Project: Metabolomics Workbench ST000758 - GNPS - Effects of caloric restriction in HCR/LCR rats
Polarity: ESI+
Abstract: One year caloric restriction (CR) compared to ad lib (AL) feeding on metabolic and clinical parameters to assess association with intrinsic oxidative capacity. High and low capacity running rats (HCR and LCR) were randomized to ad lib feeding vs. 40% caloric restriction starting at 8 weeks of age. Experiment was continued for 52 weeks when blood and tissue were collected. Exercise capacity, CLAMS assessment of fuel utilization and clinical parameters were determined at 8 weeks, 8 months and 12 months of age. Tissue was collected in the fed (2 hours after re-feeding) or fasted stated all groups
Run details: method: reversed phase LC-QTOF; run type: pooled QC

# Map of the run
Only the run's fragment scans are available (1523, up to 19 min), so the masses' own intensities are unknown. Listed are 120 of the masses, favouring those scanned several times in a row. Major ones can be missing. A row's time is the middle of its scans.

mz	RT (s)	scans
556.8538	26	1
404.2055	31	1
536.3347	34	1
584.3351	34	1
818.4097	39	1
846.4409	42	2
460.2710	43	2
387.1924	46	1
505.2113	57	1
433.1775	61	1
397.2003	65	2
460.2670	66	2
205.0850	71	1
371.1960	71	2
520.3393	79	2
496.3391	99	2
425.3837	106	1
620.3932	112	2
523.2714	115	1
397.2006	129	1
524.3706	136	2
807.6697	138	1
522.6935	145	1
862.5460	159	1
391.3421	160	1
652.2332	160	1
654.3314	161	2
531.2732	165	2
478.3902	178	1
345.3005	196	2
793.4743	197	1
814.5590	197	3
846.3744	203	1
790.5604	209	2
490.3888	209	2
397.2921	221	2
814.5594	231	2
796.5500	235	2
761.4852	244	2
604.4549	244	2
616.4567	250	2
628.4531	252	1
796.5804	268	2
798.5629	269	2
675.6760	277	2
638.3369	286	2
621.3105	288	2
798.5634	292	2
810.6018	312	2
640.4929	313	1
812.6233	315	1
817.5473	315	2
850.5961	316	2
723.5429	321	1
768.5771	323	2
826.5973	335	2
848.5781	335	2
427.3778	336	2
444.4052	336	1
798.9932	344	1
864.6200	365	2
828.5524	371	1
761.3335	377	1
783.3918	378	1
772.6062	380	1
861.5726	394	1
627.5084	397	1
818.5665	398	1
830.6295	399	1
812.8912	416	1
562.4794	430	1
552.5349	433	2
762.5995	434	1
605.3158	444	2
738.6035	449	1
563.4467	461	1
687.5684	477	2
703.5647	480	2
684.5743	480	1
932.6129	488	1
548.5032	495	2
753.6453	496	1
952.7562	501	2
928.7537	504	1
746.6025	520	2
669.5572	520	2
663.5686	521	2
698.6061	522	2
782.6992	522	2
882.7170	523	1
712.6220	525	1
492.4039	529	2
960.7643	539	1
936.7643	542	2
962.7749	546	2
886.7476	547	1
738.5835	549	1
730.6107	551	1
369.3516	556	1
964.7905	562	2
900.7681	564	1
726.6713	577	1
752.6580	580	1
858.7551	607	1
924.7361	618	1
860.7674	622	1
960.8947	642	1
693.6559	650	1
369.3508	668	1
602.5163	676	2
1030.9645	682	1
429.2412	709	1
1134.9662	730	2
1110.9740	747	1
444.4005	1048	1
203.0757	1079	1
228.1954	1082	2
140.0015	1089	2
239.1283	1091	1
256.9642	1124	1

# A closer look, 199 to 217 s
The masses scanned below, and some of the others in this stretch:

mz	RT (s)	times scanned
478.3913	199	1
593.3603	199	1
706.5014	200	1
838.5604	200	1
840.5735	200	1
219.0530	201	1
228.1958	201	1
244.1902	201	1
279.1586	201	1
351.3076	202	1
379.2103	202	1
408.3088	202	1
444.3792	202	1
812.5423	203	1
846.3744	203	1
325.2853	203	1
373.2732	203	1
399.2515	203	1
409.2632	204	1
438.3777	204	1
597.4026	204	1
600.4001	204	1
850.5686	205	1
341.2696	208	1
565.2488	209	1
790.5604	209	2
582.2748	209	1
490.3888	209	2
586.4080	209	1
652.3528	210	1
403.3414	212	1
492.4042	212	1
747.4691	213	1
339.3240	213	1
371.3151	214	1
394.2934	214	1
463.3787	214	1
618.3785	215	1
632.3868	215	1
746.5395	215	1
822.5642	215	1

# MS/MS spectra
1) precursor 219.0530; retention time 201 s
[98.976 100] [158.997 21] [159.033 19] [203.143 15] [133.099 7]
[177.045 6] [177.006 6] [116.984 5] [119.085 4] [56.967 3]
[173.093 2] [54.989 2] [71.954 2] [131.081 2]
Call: Reads as metal adduct ion. (p = 0.60)

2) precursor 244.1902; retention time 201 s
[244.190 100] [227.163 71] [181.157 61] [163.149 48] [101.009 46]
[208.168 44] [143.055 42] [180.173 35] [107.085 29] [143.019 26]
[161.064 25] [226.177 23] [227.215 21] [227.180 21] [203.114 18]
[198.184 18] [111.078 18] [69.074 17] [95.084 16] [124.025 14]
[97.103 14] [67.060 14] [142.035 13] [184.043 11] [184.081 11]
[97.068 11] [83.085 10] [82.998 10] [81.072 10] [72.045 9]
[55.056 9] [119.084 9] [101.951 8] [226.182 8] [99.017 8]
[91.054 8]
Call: Ion formula C13H26NO3+; adduct and structure open. A better scan would help confirm this.

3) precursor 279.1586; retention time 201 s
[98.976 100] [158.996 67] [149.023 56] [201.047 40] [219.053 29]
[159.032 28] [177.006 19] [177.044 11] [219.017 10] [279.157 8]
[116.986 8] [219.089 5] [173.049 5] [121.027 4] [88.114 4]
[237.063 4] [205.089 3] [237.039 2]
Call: Probably not a sample metabolite as such: calcium adduct ion, CaC10H27N2O4+. (p = 0.73)

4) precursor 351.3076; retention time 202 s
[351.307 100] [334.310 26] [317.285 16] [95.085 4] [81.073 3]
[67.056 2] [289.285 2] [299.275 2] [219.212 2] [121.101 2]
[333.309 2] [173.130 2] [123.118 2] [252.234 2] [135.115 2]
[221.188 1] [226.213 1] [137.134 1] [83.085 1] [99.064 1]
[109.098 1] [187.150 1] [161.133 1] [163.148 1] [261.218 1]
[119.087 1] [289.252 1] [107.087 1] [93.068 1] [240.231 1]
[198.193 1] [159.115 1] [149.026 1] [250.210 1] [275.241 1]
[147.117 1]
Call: Low-mass fragments fit 121.101 C9H13+, 95.085 C7H11+, 83.085 C6H11+. Formula: undetermined. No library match.

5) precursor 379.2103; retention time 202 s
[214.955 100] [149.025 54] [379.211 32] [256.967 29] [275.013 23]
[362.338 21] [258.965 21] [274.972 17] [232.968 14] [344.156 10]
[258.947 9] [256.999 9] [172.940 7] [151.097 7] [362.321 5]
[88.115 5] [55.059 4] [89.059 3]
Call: Ion formula probably C21H31O6+. A better scan would help confirm this. Much of the strong signal is not assigned to this ion.

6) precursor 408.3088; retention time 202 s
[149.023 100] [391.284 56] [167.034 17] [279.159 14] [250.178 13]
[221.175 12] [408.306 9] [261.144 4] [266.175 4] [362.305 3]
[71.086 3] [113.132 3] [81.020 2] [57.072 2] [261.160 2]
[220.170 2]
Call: Likely formula C24H38O4 ([M+NH4]+, ion C24H42NO4+). (p = 0.87). Class: Benzene and substituted derivatives.
Fragment ions: m/z 149.023 C8H5O3+; m/z 167.034 C8H7O4+; m/z 221.175 C11H25O4+; m/z 279.159 C16H23O4+; m/z 391.284 C24H39O4+ (loss of NH3)

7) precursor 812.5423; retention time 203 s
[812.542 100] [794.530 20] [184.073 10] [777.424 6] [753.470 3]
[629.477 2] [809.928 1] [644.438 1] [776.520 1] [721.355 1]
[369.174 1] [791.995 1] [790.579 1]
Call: Probably PC 36:5;O2, C44H78NO10P, as [M+H]+. (p = 0.74).
Fragment ions: m/z 184.073 C5H15NO4P+; m/z 753.470 C41H70O10P+ (loss of C3H9N); m/z 776.520 C44H75NO8P+ (loss of 2 H2O); m/z 794.530 C44H77NO9P+ (loss of H2O); m/z 812.542 C44H79NO10P+ precursor

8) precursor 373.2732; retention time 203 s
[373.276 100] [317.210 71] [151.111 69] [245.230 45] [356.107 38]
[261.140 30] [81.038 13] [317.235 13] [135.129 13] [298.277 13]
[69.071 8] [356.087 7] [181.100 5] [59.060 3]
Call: Ion formula probably C24H37O3+.

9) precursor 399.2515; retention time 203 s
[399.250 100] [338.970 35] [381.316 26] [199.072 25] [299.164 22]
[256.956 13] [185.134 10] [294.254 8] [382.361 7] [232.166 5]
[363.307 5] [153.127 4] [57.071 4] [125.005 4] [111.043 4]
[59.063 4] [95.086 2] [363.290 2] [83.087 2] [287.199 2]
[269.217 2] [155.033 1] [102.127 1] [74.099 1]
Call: [M+H]+ of C18H39O7P; best candidate, uncertain: Tri(butoxyethyl)phosphate, CCCCOCCOP(=O)(OCCOCCCC)OCCOCCCC.

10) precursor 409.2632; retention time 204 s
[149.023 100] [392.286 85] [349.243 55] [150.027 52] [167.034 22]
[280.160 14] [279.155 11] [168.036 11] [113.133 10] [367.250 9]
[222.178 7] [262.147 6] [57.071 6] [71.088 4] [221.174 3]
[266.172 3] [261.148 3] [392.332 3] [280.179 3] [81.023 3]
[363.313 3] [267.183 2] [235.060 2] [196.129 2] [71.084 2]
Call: Neutral losses: C2H4O2 to 349.243. Low-mass fragments fit 113.133 C8H17+. Formula: undetermined. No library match.

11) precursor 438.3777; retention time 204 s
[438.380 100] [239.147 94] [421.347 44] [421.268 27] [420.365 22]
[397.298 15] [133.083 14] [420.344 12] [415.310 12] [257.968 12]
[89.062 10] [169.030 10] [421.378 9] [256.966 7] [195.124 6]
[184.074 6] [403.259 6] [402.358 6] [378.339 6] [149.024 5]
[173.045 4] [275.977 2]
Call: Ion formula C23H52NO6+; adduct and structure open. A better scan would help confirm this.

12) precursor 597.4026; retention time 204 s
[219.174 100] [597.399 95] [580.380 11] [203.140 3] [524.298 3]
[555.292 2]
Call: Neutral losses: NH3 to 580.380. Ranked ion formulas (unconfirmed): C39H53N2O3+ 0.14. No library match.

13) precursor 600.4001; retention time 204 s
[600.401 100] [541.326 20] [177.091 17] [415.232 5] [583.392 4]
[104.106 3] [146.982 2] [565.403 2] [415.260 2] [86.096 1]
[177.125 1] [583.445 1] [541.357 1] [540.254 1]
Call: [M+Na]+ of LPC 22:1, C30H60NO7P. (p = 0.91).
Fragment ions: m/z 146.982 C2H5NaO4P+; m/z 177.091 C11H13O2+; m/z 541.326 C27H51NaO7P+ (loss of C3H9N); m/z 600.401 C30H60NNaO7P+ precursor

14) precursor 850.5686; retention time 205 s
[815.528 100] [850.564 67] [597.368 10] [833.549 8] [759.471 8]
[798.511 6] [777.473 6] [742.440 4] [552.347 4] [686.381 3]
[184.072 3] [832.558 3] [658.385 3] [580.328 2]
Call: Ion formula probably C48H76N5O8+. (p = 0.59).
Fragment ions: m/z 597.368 C33H49N4O6+; m/z 798.511 C47H68N5O6+; m/z 815.528 C48H71N4O7+ (loss of H2O + NH3); m/z 833.549 C48H73N4O8+ (loss of NH3); m/z 850.564 C48H76N5O8+ precursor

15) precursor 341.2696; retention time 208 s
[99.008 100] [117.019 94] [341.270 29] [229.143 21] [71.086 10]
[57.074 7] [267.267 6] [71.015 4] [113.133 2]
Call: [M+H]+ of C20H36O4, probably Bis(2-ethylhexyl), CCCCC(CC)COC(=O)C=CC(=O)OCC(CC)CCCC. (p = 0.80). Class: Fatty Acyls.
Fragment ions: m/z 71.086 C5H11+; m/z 99.008 C4H3O3+; m/z 117.019 C4H5O4+; m/z 229.143 C12H21O4+ (*OC(=O)C=CC(=O)OCC(CC)CCCC); m/z 267.267 C18H35O+ (loss of C2H2O3); m/z 341.270 C20H37O4+ precursor
Ranked candidates for C20H36O4 [M+H]+: Bis(2-ethylhexyl), CCCCC(CC)COC(=O)C=CC(=O)OCC(CC)CCCC (0.80); something else (0.20)

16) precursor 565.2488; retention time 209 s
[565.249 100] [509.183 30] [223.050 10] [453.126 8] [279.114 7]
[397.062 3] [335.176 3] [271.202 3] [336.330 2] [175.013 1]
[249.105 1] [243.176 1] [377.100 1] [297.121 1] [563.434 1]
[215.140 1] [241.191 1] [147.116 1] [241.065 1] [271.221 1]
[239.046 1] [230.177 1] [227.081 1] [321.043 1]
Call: Ion formula probably C29H43O7P2+. (p = 0.58).
Fragment ions: m/z 223.050 C4H17O6P2+; m/z 397.062 C17H19O7P2+; m/z 453.126 C21H27O7P2+; m/z 509.183 C25H35O7P2+ (loss of C4H8); m/z 565.249 C29H43O7P2+ precursor

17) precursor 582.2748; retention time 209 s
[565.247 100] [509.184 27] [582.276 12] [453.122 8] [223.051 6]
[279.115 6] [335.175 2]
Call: Ion formula probably C29H46NO7P2+. (p = 0.59).
Fragment ions: m/z 223.051 C11H12O3P+; m/z 453.122 C21H27O7P2+; m/z 509.184 C25H35O7P2+ (loss of C4H11N); m/z 565.247 C29H43O7P2+ (loss of NH3); m/z 582.276 C29H46NO7P2+ precursor

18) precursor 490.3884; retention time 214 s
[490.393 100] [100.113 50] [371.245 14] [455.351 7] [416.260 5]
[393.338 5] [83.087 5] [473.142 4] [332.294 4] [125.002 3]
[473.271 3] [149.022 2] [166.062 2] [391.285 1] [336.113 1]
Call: Likely formula C30H51NO4 ([M+H]+, ion C30H52NO4+). (p = 0.92). Class: Steroids and steroid derivatives.
Fragment ions: m/z 100.113 C6H14N+; m/z 149.022 C8H5O3+; m/z 332.294 C22H38NO+; m/z 393.338 C25H45O3+ (loss of C5H7NO); m/z 455.351 C30H47O3+ (loss of H2O + NH3); m/z 490.393 C30H52NO4+ precursor

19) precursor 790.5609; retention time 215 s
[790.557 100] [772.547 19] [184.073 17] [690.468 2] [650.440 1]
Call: Ion formula probably C42H81NO10P+. (p = 0.90). Class: Glycerophospholipids.
Fragment ions: m/z 184.073 C5H15NO4P+; m/z 690.468 C36H69NO9P+; m/z 772.547 C42H79NO9P+ (loss of H2O); m/z 790.557 C42H81NO10P+ precursor

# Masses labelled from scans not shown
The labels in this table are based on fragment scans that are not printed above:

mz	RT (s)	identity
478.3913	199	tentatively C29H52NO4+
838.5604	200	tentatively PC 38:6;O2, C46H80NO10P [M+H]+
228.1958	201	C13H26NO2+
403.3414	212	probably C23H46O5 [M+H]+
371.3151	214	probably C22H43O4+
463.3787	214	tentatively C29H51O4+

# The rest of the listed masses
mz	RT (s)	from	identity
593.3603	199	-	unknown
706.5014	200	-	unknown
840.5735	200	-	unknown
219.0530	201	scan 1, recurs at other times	probably a metal adduct ion (perhaps background, or a peak's tail)
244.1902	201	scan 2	probably C13H26NO3+
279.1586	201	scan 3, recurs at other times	probably a calcium adduct ion (perhaps background, or a peak's tail)
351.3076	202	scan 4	unknown
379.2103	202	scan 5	tentatively C21H31O6+ (the spectrum may be mixed)
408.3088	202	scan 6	probably C24H38O4 [M+NH4]+
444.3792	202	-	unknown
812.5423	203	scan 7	likely PC 36:5;O2, C44H78NO10P [M+H]+
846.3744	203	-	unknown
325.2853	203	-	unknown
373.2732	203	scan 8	tentatively C24H37O3+
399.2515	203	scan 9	tentatively Tri(butoxyethyl)phosphate, C18H39O7P [M+H]+, usually a lab contaminant
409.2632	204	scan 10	unknown
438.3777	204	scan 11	probably C23H52NO6+
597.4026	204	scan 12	unknown
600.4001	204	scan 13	LPC 22:1, C30H60NO7P [M+Na]+
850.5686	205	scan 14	tentatively C48H76N5O8+
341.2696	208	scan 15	likely Bis(2-ethylhexyl), C20H36O4 [M+H]+, usually a lab contaminant
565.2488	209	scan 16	tentatively C29H43O7P2+
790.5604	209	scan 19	tentatively C42H81NO10P+
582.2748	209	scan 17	tentatively C29H46NO7P2+
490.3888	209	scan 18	probably C30H51NO4 [M+H]+
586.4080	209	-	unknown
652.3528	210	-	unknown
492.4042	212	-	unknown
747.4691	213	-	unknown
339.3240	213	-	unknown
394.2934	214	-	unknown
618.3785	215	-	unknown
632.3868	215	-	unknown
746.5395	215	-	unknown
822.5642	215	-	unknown